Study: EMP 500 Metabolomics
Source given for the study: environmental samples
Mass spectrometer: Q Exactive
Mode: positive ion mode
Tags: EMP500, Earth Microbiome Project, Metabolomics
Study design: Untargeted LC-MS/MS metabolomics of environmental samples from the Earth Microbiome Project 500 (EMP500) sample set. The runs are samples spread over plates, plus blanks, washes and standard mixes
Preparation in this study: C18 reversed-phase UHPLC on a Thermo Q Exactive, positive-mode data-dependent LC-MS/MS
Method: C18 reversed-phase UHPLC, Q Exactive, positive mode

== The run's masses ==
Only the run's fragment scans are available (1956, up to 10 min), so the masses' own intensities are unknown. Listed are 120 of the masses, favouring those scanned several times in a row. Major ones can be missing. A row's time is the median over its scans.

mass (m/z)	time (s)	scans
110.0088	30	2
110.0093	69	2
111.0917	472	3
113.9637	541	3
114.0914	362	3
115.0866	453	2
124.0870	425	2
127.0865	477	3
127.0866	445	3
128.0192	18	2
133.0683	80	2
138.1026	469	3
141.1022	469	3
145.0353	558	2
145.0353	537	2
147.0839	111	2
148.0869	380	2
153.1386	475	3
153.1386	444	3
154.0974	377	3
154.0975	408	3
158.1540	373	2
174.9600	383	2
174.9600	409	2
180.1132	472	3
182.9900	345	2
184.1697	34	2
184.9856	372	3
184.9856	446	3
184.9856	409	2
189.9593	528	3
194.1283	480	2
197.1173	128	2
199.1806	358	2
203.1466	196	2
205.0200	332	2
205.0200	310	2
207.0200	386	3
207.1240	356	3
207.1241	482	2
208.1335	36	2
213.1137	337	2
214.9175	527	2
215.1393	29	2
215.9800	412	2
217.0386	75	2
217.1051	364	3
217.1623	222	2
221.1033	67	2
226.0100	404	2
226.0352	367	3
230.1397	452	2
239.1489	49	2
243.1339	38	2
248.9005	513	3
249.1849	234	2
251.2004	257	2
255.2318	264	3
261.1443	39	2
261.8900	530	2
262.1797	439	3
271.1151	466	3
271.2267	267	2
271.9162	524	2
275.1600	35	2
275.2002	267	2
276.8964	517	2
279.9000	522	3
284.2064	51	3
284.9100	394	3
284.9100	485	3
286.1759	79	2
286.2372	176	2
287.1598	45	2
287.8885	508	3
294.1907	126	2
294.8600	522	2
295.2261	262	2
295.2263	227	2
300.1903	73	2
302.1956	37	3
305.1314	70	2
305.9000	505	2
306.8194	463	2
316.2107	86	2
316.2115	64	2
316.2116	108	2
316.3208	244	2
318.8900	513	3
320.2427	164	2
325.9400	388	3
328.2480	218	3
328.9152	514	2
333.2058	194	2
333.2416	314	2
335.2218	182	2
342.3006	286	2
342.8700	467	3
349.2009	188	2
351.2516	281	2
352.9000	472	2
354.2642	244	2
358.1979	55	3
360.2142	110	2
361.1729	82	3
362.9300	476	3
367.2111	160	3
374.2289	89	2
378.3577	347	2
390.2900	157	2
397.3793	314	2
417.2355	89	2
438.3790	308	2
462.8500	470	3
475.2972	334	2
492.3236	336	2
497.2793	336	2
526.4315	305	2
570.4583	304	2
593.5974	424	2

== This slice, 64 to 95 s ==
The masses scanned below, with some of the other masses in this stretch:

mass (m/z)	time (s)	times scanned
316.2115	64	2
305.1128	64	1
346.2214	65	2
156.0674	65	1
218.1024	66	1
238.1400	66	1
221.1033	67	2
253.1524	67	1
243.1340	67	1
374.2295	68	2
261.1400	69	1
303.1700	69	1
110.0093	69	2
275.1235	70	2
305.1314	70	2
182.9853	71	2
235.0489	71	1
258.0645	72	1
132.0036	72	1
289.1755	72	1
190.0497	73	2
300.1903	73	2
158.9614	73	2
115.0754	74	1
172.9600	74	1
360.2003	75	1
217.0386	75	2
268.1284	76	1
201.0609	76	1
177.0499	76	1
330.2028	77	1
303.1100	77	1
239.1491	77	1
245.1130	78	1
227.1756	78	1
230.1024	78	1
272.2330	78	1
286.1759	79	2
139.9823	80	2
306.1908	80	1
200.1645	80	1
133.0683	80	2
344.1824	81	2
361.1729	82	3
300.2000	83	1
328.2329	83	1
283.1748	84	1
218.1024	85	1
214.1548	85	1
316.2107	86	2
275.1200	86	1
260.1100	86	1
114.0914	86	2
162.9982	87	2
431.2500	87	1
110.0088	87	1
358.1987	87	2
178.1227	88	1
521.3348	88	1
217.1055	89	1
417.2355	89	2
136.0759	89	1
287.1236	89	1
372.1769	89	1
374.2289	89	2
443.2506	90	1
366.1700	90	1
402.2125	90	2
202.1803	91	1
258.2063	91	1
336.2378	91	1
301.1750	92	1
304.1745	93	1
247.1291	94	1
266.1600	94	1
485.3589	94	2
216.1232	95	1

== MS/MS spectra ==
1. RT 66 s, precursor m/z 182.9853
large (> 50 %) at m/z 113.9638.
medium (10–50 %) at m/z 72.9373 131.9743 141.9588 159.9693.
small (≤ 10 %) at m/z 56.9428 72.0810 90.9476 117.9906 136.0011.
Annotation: Reads as inorganic or metal-containing ion. Confidence 0.80.

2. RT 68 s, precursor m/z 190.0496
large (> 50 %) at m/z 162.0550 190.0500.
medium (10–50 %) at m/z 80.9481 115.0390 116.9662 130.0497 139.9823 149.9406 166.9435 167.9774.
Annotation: Tentatively Kynurenic acid, O=C(O)c1cc(=O)c2ccccc2[nH]1 (C10H7NO3, [M+H]+).

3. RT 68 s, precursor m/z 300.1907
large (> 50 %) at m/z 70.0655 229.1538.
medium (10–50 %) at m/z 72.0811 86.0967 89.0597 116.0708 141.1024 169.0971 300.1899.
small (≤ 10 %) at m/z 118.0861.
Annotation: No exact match. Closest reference: diprotin A, CCC(C)C(N)C(=O)N1CCCC1C(=O)NC(C(=O)O)C(C)CC ([M+H]+ 342.2387), shifted by -42.0470 (-C3H6). That gives C14H25N3O4 ([M+H]+). The formula is firmer than the structure.
Fragment ions: 300.1899: C14H26N3O4+ (precursor) | 229.1538: C11H21N2O3+ | 169.0971: C8H13N2O2+ | 141.1024: C7H13N2O+ | 118.0861: C5H12NO2+ | 116.0708: C5H10NO2+ | 86.0967: C5H12N+ | 72.0811: C4H10N+ | 70.0655: C4H8N+

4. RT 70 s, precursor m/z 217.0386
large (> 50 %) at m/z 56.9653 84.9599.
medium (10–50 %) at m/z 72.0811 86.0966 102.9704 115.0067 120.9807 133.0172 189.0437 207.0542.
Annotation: Mass differences fit CO to 189.0437.

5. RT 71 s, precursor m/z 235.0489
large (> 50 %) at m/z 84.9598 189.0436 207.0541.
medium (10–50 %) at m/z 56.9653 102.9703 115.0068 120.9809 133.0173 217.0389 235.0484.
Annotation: Probably not a sample metabolite as such: calcium adduct ion, CaC7H15O6+. Confidence 0.77.

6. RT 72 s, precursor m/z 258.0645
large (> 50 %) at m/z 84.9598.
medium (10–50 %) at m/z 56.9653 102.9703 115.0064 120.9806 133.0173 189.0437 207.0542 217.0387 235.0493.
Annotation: Probably not a sample metabolite as such: calcium adduct ion, CaC9H16NO5+. Confidence 0.69.

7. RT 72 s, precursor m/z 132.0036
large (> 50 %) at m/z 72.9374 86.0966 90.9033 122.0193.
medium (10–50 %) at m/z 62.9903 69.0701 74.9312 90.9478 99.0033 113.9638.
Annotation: Unassigned.

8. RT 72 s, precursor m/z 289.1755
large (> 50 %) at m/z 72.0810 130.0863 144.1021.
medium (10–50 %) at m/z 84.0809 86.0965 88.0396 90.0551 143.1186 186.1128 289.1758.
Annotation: Likely formula C13H24N2O5 ([M+H]+, ion C13H25N2O5+). Confidence 0.70.
Fragment ions: 289.1758: C13H25N2O5+ (precursor) | 186.1128: C9H16NO3+ | 144.1021: C7H14NO2+ | 143.1186: C7H15N2O+ | 130.0863: C6H12NO2+ | 90.0551: C3H8NO2+ | 88.0396: C3H6NO2+ | 86.0965: C5H12N+ | 84.0809: C5H10N+ | 72.0810: C4H10N+

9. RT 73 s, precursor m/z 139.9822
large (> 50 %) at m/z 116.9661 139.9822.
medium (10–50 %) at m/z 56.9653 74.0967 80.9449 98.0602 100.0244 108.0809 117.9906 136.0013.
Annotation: Reads as inorganic or metal-containing ion. This scan alone may not settle the call. Confidence 0.78.

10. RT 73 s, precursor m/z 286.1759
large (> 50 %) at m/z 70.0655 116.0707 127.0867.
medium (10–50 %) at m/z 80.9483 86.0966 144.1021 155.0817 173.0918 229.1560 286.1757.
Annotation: Likely formula C13H23N3O4 ([M+H]+, ion C13H24N3O4+). Confidence 0.96.
Fragment ions: 286.1757: C13H24N3O4+ (precursor) | 229.1560: C11H21N2O3+ | 173.0918: C7H13N2O3+ | 155.0817: C7H11N2O2+ | 144.1021: C7H14NO2+ | 127.0867: C6H11N2O+ | 116.0707: C5H10NO2+ | 86.0966: C5H12N+ | 70.0655: C4H8N+
Possible structures for C13H23N3O4 [M+H]+ (probability): Gly-Pro-Ile, CCC(C)C(NC(=O)C1CCCN1C(=O)CN)C(=O)O, p=0.15 | Gly-Pro-Leu, CC(C)CC(NC(=O)C1CCCN1C(=O)CN)C(=O)O, p=0.10 | none of these, p=0.75

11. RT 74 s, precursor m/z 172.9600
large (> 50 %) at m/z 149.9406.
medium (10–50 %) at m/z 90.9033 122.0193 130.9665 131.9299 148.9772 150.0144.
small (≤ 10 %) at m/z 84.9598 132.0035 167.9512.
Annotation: Reads as inorganic or metal-containing ion. Confidence 0.80.

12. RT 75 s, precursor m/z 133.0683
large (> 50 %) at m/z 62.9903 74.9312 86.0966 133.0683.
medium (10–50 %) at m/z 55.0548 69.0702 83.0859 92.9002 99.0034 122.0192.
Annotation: Low-mass fragments fit 83.0859 C6H11+, 69.0702 C5H9+, 55.0548 C4H7+.

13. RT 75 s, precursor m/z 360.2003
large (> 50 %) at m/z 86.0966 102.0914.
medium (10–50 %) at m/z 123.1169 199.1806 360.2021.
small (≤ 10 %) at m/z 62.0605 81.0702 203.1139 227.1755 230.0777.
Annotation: Likely formula C17H29NO7 ([M+H]+, ion C17H30NO7+). This scan alone may not settle the call. Confidence 0.83.
Fragment ions: 360.2021: C17H30NO7+ (precursor) | 123.1169: C9H15+ | 102.0914: C5H12NO+ | 86.0966: C5H12N+ | 81.0702: C6H9+ | 62.0605: C2H8NO+
Possible structures for C17H29NO7 [M+H]+ (probability): CC1(C)CC(OC(=O)CC(CC(=O)O)C(=O)O)CC(C)(C)N1CCO (in silico), p=0.11 | none of these, p=0.89

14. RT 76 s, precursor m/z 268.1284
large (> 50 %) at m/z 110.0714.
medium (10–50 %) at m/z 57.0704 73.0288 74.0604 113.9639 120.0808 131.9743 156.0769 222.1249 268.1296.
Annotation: Likely formula C12H17N3O4 ([M+H]+, ion C12H18N3O4+). Confidence 0.97.
Fragment ions: 268.1296: C12H18N3O4+ (precursor) | 222.1249: C11H16N3O2+ | 156.0769: C6H10N3O2+ | 120.0808: C8H10N+ | 110.0714: C5H8N3+ | 74.0604: C3H8NO+ | 73.0288: C3H5O2+ | 57.0704: C4H9+
Possible structures for C12H17N3O4 [M+H]+ (probability): CC(=O)CCCC(=O)NC(Cc1cnc[nH]1)C(=O)O (in silico), p=0.17 | CC(C)CC(=O)C(=O)NC(Cc1cnc[nH]1)C(=O)O (in silico), p=0.03 | none of these, p=0.80

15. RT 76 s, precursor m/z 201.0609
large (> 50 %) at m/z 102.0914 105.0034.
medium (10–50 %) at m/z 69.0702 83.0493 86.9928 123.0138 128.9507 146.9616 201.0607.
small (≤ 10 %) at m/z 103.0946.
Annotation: Mass differences fit C6H6 to 123.0138.

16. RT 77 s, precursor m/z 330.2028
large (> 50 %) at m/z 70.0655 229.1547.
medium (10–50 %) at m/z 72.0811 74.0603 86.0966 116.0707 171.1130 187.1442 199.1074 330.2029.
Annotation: Likely formula C15H27N3O5 ([M+H]+, ion C15H28N3O5+). Confidence 0.96.
Fragment ions: 330.2029: C15H28N3O5+ (precursor) | 229.1547: C11H21N2O3+ | 199.1074: C9H15N2O3+ | 187.1442: C9H19N2O2+ | 171.1130: C8H15N2O2+ | 116.0707: C5H10NO2+ | 86.0966: C5H12N+ | 74.0603: C3H8NO+ | 72.0811: C4H10N+ | 70.0655: C4H8N+
Possible structures for C15H27N3O5 [M+H]+ (probability): Thr-Ile-Pro, CCC(C)C(NC(=O)C(N)C(C)O)C(=O)N1CCCC1C(=O)O, p=0.18 | Thr-Pro-Ile, CCC(C)C(NC(=O)C1CCCN1C(=O)C(N)C(C)O)C(=O)O, p=0.04 | none of these, p=0.78

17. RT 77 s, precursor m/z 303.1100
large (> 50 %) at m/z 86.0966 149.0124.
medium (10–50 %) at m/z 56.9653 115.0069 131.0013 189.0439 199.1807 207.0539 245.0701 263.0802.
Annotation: Low-mass fragments fit 86.0966 C5H12N+. Often a marker: 86.0966 (leucine or isoleucine immonium); isomers are possible.

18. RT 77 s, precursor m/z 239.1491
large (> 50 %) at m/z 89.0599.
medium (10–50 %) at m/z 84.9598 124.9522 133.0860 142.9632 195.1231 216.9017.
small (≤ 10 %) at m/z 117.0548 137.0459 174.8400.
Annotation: Tentatively pentaethylene glycol, OCCOCCOCCOCCOCCO (C10H22O6, [M+H]+). Confidence 0.52.
Fragment ions: 195.1231: C8H19O5+ | 133.0860: C6H13O3+ | 117.0548: C5H9O3+ | 89.0599: C4H9O2+
Possible structures for C10H22O6 [M+H]+ (probability): pentaethylene glycol, OCCOCCOCCOCCOCCO, p=0.52 | 4-[2-[2-(2-hydroxyethoxy)ethoxy]ethoxy]butane-1,3-diol, OCCOCCOCCOCC(O)CCO, p=0.05 | none of these, p=0.43

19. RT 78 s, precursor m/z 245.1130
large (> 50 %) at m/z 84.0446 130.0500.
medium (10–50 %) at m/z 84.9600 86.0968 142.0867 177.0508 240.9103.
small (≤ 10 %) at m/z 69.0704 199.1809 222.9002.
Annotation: Likely formula C10H16N2O5 ([M+H]+, ion C10H17N2O5+). Confidence 0.78. Class: Carboxylic acids and derivatives.
Fragment ions: 177.0508: C5H9N2O5+ | 142.0867: C7H12NO2+ | 130.0500: C5H8NO3+ | 86.0968: C5H12N+ | 84.0446: C4H6NO+ | 69.0704: C5H9+

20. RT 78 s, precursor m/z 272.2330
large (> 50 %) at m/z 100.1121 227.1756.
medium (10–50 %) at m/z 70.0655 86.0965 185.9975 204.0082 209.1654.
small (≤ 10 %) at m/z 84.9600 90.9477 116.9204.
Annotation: Likely formula C14H29N3O2 ([M+H]+, ion C14H30N3O2+). This scan alone may not settle the call. Confidence 0.75.
Fragment ions: 227.1756: C12H23N2O2+ | 209.1654: C12H21N2O+ | 100.1121: C6H14N+ | 86.0965: C5H12N+ | 70.0655: C4H8N+
Possible structures for C14H29N3O2 [M+H]+ (probability): CCCCC(=O)NCCCCNCCCNC(C)=O (in silico), p=0.13 | CCCCC(=O)NCCCNCCCCNC(C)=O (in silico), p=0.04 | none of these, p=0.83

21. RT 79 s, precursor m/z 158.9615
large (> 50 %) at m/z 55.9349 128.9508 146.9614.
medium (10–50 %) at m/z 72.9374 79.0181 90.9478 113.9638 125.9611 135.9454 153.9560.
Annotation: Mass differences fit CH2O to 128.9508.

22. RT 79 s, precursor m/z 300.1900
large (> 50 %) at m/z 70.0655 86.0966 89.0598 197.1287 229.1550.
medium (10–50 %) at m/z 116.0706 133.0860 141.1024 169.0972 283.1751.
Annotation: Tentatively Ala-Pro-Ile, CCC(C)C(NC(=O)C1CCCN1C(=O)C(C)N)C(=O)O or a related isomer (C14H25N3O4, [M+H]+). Confidence 0.50.
Fragment ions: 229.1550: C11H21N2O3+ | 197.1287: C10H17N2O2+ | 169.0972: C8H13N2O2+ | 141.1024: C7H13N2O+ | 116.0706: C5H10NO2+ | 86.0966: C5H12N+ | 70.0655: C4H8N+
Possible structures for C14H25N3O4 [M+H]+ (probability): Ala-Pro-Ile, CCC(C)C(NC(=O)C1CCCN1C(=O)C(C)N)C(=O)O, p=0.12 | Ala-Pro-Leu, CC(C)CC(NC(=O)C1CCCN1C(=O)C(C)N)C(=O)O, p=0.04 | none of these, p=0.84

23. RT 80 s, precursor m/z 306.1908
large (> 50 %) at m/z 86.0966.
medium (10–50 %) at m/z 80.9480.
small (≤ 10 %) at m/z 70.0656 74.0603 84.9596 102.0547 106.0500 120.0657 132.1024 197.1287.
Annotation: Low-mass fragments fit 132.1024 C6H14NO2+, 120.0657 C4H10NO3+, 106.0500 C3H8NO3+, 86.0966 C5H12N+, 74.0603 C3H8NO+, 70.0656 C4H8N+. Often a marker: 86.0966 (leucine or isoleucine immonium); isomers are possible. Tentative formulas, best first: C14H28NO6+, score 0.47.

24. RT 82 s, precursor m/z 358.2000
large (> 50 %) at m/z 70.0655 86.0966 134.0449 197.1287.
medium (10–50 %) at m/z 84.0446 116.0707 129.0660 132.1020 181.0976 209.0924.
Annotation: Likely formula C16H27N3O6 ([M+H]+, ion C16H28N3O6+). Confidence 0.95. Class: Carboxylic acids and derivatives.
Fragment ions: 209.0924: C10H13N2O3+ | 197.1287: C10H17N2O2+ | 181.0976: C9H13N2O2+ | 134.0449: C4H8NO4+ | 132.1020: C6H14NO2+ | 129.0660: C5H9N2O2+ | 116.0707: C5H10NO2+ | 86.0966: C5H12N+ | 84.0446: C4H6NO+ | 70.0655: C4H8N+
Possible structures for C16H27N3O6 [M+H]+ (probability): Glu-Leu-Pro, CC(C)CC(NC(=O)C(N)CCC(=O)O)C(=O)N1CCCC1C(=O)O, p=0.06 | Glu-Ile-Pro, CCC(C)C(NC(=O)C(N)CCC(=O)O)C(=O)N1CCCC1C(=O)O, p=0.04 | none of these, p=0.90

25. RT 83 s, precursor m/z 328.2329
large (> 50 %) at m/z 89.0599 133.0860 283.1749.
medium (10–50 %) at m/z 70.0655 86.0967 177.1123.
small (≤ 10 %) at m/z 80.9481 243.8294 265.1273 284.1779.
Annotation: Ion formula probably C14H34NO7+. Confidence 0.90. Class: Organooxygen compounds.
Fragment ions: 283.1749: C12H27O7+ | 177.1123: C8H17O4+ | 133.0860: C6H13O3+ | 89.0599: C4H9O2+

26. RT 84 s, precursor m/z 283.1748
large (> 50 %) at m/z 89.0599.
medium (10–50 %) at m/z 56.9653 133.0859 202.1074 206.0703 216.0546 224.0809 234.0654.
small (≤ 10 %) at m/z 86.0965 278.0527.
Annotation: Tentatively Hexaethylene glycol, OCCOCCOCCOCCOCCOCCO or a related isomer (C12H26O7, [M+H]+). Confidence 0.60. Class: Organooxygen compounds.
Fragment ions: 133.0859: C6H13O3+ | 89.0599: C4H9O2+
Possible structures for C12H26O7 [M+H]+ (probability): Hexaethylene glycol, OCCOCCOCCOCCOCCOCCO, p=0.39 | none of these, p=0.61

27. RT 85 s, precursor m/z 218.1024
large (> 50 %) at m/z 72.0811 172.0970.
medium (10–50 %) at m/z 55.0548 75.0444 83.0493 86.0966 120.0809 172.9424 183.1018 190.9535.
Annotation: Likely formula C9H15NO5 ([M+H]+, ion C9H16NO5+). Confidence 0.90. Class: Carboxylic acids and derivatives.
Fragment ions: 172.0970: C8H14NO3+ | 120.0809: C8H10N+ | 86.0966: C5H12N+ | 83.0493: C5H7O+ | 75.0444: C3H7O2+ | 72.0811: C4H10N+ | 55.0548: C4H7+
Possible structures for C9H15NO5 [M+H]+ (probability): 2-(3-carboxypropanoylamino)-3-methylbutanoic acid, CC(C)C(NC(=O)CCC(=O)O)C(=O)O, p=0.41 | none of these, p=0.59

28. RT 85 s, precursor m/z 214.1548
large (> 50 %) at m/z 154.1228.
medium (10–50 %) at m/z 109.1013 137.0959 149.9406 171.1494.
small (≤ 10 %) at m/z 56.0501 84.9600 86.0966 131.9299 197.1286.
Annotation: Ion formula probably C10H20N3O2+. Confidence 0.82.
Fragment ions: 197.1286: C10H17N2O2+ | 171.1494: C9H19N2O+ | 154.1228: C9H16NO+ | 137.0959: C9H13O+ | 109.1013: C8H13+ | 86.0966: C5H12N+ | 56.0501: C3H6N+
Possible structures for C10H19N3O2 [M+H]+ (probability): 2-[1-(aminomethyl)cyclohexyl]-N-carbamoylacetamide, NCC1(CC(=O)NC(N)=O)CCCCC1, p=0.12 | 6-[(4S,5R)-5-methyl-2-oxoimidazolidin-4-yl]hexanamide, CC1NC(=O)NC1CCCCCC(N)=O, p=0.07 | none of these, p=0.81

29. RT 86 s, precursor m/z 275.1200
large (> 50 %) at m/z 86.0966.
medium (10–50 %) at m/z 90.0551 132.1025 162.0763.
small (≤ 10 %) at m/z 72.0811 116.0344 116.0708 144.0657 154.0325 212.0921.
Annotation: Low-mass fragments fit 132.1025 C6H14NO2+, 116.0708 C5H10NO2+, 90.0551 C3H8NO2+, 86.0966 C5H12N+, 72.0811 C4H10N+. Often a marker: 86.0966 (leucine or isoleucine immonium); isomers are possible.

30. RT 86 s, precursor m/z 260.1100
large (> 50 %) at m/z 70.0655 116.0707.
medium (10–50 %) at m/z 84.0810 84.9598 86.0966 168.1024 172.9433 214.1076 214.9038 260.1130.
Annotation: Ion formula probably C11H18NO6+. Confidence 0.74.
Fragment ions: 260.1130: C11H18NO6+ (precursor) | 214.1076: C10H16NO4+ | 168.1024: C9H14NO2+ | 116.0707: C5H10NO2+ | 86.0966: C5H12N+ | 84.0810: C5H10N+ | 70.0655: C4H8N+

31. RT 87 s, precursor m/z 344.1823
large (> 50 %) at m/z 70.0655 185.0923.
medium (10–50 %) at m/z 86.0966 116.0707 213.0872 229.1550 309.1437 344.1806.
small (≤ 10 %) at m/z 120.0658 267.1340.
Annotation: Tentatively Asp-Pro-Ile, CCC(C)C(NC(=O)C1CCCN1C(=O)C(N)CC(=O)O)C(=O)O or a related isomer (C15H25N3O6, [M+H]+). Confidence 0.52.
Fragment ions: 344.1806: C15H26N3O6+ (precursor) | 309.1437: C15H21N2O5+ | 267.1340: C13H19N2O4+ | 229.1550: C11H21N2O3+ | 213.0872: C9H13N2O4+ | 185.0923: C8H13N2O3+ | 120.0658: C4H10NO3+ | 116.0707: C5H10NO2+ | 86.0966: C5H12N+ | 70.0655: C4H8N+
Possible structures for C15H25N3O6 [M+H]+ (probability): Asp-Pro-Ile, CCC(C)C(NC(=O)C1CCCN1C(=O)C(N)CC(=O)O)C(=O)O, p=0.24 | Asp-Pro-Leu, CC(C)CC(NC(=O)C1CCCN1C(=O)C(N)CC(=O)O)C(=O)O, p=0.16 | none of these, p=0.60

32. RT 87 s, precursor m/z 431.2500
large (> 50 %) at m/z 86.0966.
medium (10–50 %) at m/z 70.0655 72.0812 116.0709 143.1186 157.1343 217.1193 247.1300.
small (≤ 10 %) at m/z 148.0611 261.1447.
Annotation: Likely formula C19H34N4O7 ([M+H]+, ion C19H35N4O7+). Confidence 0.86.
Fragment ions: 261.1447: C11H21N2O5+ | 247.1300: C10H19N2O5+ | 217.1193: C9H17N2O4+ | 157.1343: C8H17N2O+ | 148.0611: C5H10NO4+ | 143.1186: C7H15N2O+ | 116.0709: C5H10NO2+ | 86.0966: C5H12N+ | 72.0812: C4H10N+ | 70.0655: C4H8N+

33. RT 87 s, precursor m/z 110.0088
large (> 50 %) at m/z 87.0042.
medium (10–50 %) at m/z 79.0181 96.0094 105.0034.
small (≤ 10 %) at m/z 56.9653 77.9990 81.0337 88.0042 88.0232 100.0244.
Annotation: Probably not a sample metabolite as such: magnesium adduct ion, MgC3H4NO2+. Confidence 0.94.

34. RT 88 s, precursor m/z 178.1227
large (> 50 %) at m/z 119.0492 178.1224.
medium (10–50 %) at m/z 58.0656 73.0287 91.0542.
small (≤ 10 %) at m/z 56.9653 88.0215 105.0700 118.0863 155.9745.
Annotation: Composition C11H16NO+; not identified further. Confidence 1.00.
Fragment ions: 178.1224: C11H16NO+ (precursor) | 119.0492: C8H7O+ | 105.0700: C8H9+ | 91.0542: C7H7+ | 58.0656: C3H8N+
Possible structures for C11H16NO [M]+ (probability): trimethyl(phenacyl)azanium, C[N+](C)(C)CC(=O)c1ccccc1, p=0.40 | (2-formylphenyl)methyl-trimethylazanium, C[N+](C)(C)Cc1ccccc1C=O, p=0.14 | (3-formylphenyl)methyl-trimethylazanium, C[N+](C)(C)Cc1cccc(C=O)c1, p=0.10 | (4-formylphenyl)methyl-trimethylazanium, C[N+](C)(C)Cc1ccc(C=O)cc1, p=0.03 | none of these, p=0.33

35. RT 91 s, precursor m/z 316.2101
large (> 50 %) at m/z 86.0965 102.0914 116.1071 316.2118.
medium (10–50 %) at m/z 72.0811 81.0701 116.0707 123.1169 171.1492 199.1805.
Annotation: Tentatively COC(=O)CCC(=O)OCCN1C(C)(C)CC(O)CC1(C)C or a related isomer (C16H29NO5, [M+H]+). Confidence 0.52.
Fragment ions: 316.2118: C16H30NO5+ (precursor) | 123.1169: C9H15+ | 116.1071: C6H14NO+ | 116.0707: C5H10NO2+ | 102.0914: C5H12NO+ | 86.0965: C5H12N+ | 81.0701: C6H9+ | 72.0811: C4H10N+
Possible structures for C16H29NO5 [M+H]+ (probability): COC(=O)CCC(=O)OCCN1C(C)(C)CC(O)CC1(C)C, p=0.31 | C=C(CC(=O)OC)OOCCN1C(C)(C)CC(O)CC1(C)C, p=0.06 | COC(=O)CCC(=O)OCCN1C(C)(C)CCC(O)C1(C)C, p=0.05 | COC(=O)CCC(=O)OC1CC(C)(C)N(CCO)C(C)(C)C1 (in silico), p=0.03 | none of these, p=0.55

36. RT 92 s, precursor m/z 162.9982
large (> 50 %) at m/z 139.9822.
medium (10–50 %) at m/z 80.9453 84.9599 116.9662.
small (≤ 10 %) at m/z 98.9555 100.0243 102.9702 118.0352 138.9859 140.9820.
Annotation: Reads as inorganic or metal-containing ion. Confidence 0.80.

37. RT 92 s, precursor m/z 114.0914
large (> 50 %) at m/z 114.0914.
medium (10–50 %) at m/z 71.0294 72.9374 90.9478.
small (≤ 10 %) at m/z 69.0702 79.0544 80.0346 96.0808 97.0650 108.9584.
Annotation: Composition C6H12NO+; not identified further.

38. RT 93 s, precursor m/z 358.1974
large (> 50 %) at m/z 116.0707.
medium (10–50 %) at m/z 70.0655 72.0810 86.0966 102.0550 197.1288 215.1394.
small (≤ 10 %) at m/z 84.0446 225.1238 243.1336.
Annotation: Likely formula C16H27N3O6 ([M+H]+, ion C16H28N3O6+). Confidence 0.98. Class: Carboxylic acids and derivatives.
Fragment ions: 243.1336: C11H19N2O4+ | 225.1238: C11H17N2O3+ | 215.1394: C10H19N2O3+ | 197.1288: C10H17N2O2+ | 116.0707: C5H10NO2+ | 102.0550: C4H8NO2+ | 86.0966: C5H12N+ | 84.0446: C4H6NO+ | 72.0810: C4H10N+ | 70.0655: C4H8N+
Possible structures for C16H27N3O6 [M+H]+ (probability): Glu-Leu-Pro, CC(C)CC(NC(=O)C(N)CCC(=O)O)C(=O)N1CCCC1C(=O)O, p=0.09 | Ile-Glu-Pro, CCC(C)C(N)C(=O)NC(CCC(=O)O)C(=O)N1CCCC1C(=O)O, p=0.05 | Leu-Glu-Pro, CC(C)CC(N)C(=O)NC(CCC(=O)O)C(=O)N1CCCC1C(=O)O, p=0.04 | Glu-Ile-Pro, CCC(C)C(NC(=O)C(N)CCC(=O)O)C(=O)N1CCCC1C(=O)O, p=0.03 | none of these, p=0.79

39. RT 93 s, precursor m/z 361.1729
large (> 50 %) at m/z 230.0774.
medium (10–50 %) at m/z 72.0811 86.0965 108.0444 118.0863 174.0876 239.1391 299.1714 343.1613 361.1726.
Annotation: Low-mass fragments fit 118.0863 C5H12NO2+, 86.0965 C5H12N+, 72.0811 C4H10N+. Often a marker: 86.0965 (leucine or isoleucine immonium); isomers are possible.

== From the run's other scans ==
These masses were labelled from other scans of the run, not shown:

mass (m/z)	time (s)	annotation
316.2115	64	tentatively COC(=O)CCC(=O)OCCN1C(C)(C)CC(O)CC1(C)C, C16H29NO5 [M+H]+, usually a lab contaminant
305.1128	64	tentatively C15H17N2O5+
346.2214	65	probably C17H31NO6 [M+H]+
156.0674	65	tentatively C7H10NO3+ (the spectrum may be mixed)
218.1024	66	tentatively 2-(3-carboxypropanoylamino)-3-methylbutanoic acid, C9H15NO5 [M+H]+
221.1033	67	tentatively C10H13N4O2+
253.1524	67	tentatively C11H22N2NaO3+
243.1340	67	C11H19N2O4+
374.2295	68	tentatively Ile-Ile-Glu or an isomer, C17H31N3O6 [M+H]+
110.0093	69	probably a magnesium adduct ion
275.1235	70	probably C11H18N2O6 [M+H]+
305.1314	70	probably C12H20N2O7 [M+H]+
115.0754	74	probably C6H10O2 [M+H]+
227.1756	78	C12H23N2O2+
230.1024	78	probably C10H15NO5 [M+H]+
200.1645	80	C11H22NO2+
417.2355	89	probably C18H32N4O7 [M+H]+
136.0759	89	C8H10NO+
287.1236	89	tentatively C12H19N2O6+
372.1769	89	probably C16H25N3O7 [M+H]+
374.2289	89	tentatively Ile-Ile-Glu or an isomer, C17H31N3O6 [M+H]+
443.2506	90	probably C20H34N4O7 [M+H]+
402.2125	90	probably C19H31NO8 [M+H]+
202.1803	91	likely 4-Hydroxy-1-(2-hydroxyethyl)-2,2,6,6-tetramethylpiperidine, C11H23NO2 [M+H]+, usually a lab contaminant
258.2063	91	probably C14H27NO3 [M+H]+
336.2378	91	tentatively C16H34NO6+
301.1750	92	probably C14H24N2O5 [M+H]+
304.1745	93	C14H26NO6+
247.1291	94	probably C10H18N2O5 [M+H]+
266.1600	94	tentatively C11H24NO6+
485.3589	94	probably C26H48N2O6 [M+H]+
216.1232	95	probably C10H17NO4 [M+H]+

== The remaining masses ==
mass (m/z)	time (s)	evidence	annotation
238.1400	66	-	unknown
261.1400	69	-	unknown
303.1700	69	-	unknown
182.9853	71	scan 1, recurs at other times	probably an inorganic or metal-containing ion (perhaps background, or a peak's tail)
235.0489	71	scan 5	probably a calcium adduct ion
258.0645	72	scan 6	probably a calcium adduct ion
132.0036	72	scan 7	unknown
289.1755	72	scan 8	probably C13H24N2O5 [M+H]+
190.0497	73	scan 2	tentatively Kynurenic acid, C10H7NO3 [M+H]+
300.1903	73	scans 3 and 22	tentatively Ala-Pro-Ile or an isomer, C14H25N3O4 [M+H]+
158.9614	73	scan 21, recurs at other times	unknown (perhaps background, or a peak's tail)
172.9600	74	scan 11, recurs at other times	probably an inorganic or metal-containing ion (perhaps background, or a peak's tail)
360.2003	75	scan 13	probably C17H29NO7 [M+H]+
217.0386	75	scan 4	unknown
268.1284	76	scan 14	probably C12H17N3O4 [M+H]+
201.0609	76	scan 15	unknown
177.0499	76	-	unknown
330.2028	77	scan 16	probably C15H27N3O5 [M+H]+
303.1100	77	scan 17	unknown
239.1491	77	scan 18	tentatively pentaethylene glycol, C10H22O6 [M+H]+, usually a lab contaminant
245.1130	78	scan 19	probably C10H16N2O5 [M+H]+
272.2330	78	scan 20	probably C14H29N3O2 [M+H]+
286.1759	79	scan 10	probably C13H23N3O4 [M+H]+
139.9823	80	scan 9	probably an inorganic or metal-containing ion
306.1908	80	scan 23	unknown
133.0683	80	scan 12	unknown
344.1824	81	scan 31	tentatively Asp-Pro-Ile or an isomer, C15H25N3O6 [M+H]+
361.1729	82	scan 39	unknown
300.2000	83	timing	probably [M+NH4]+ of the molecule that gives 283.1748 (tentatively Hexaethylene glycol or an isomer), usually a lab contaminant
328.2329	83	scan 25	tentatively C14H34NO7+
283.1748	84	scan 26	tentatively Hexaethylene glycol or an isomer, C12H26O7 [M+H]+, usually a lab contaminant
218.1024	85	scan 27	probably C9H15NO5 [M+H]+
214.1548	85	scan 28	tentatively C10H20N3O2+
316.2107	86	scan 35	tentatively COC(=O)CCC(=O)OCCN1C(C)(C)CC(O)CC1(C)C or an isomer, C16H29NO5 [M+H]+, usually a lab contaminant
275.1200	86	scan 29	unknown
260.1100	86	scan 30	tentatively C11H18NO6+
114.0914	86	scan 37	probably C6H12NO+
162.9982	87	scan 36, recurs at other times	probably an inorganic or metal-containing ion (perhaps background, or a peak's tail)
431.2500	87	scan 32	probably C19H34N4O7 [M+H]+
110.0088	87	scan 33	probably a magnesium adduct ion
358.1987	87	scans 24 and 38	probably C16H27N3O6 [M+H]+
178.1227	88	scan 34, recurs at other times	C11H16NO+ (perhaps background, or a peak's tail)
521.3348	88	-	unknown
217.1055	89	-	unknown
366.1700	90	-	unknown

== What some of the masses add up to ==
- At 84 s, 2 masses probably come from one molecule, tentatively Hexaethylene glycol or an isomer (C12H26O7), usually a lab contaminant: 283.1748 [M+H]+ and 300.2000 [M+NH4]+.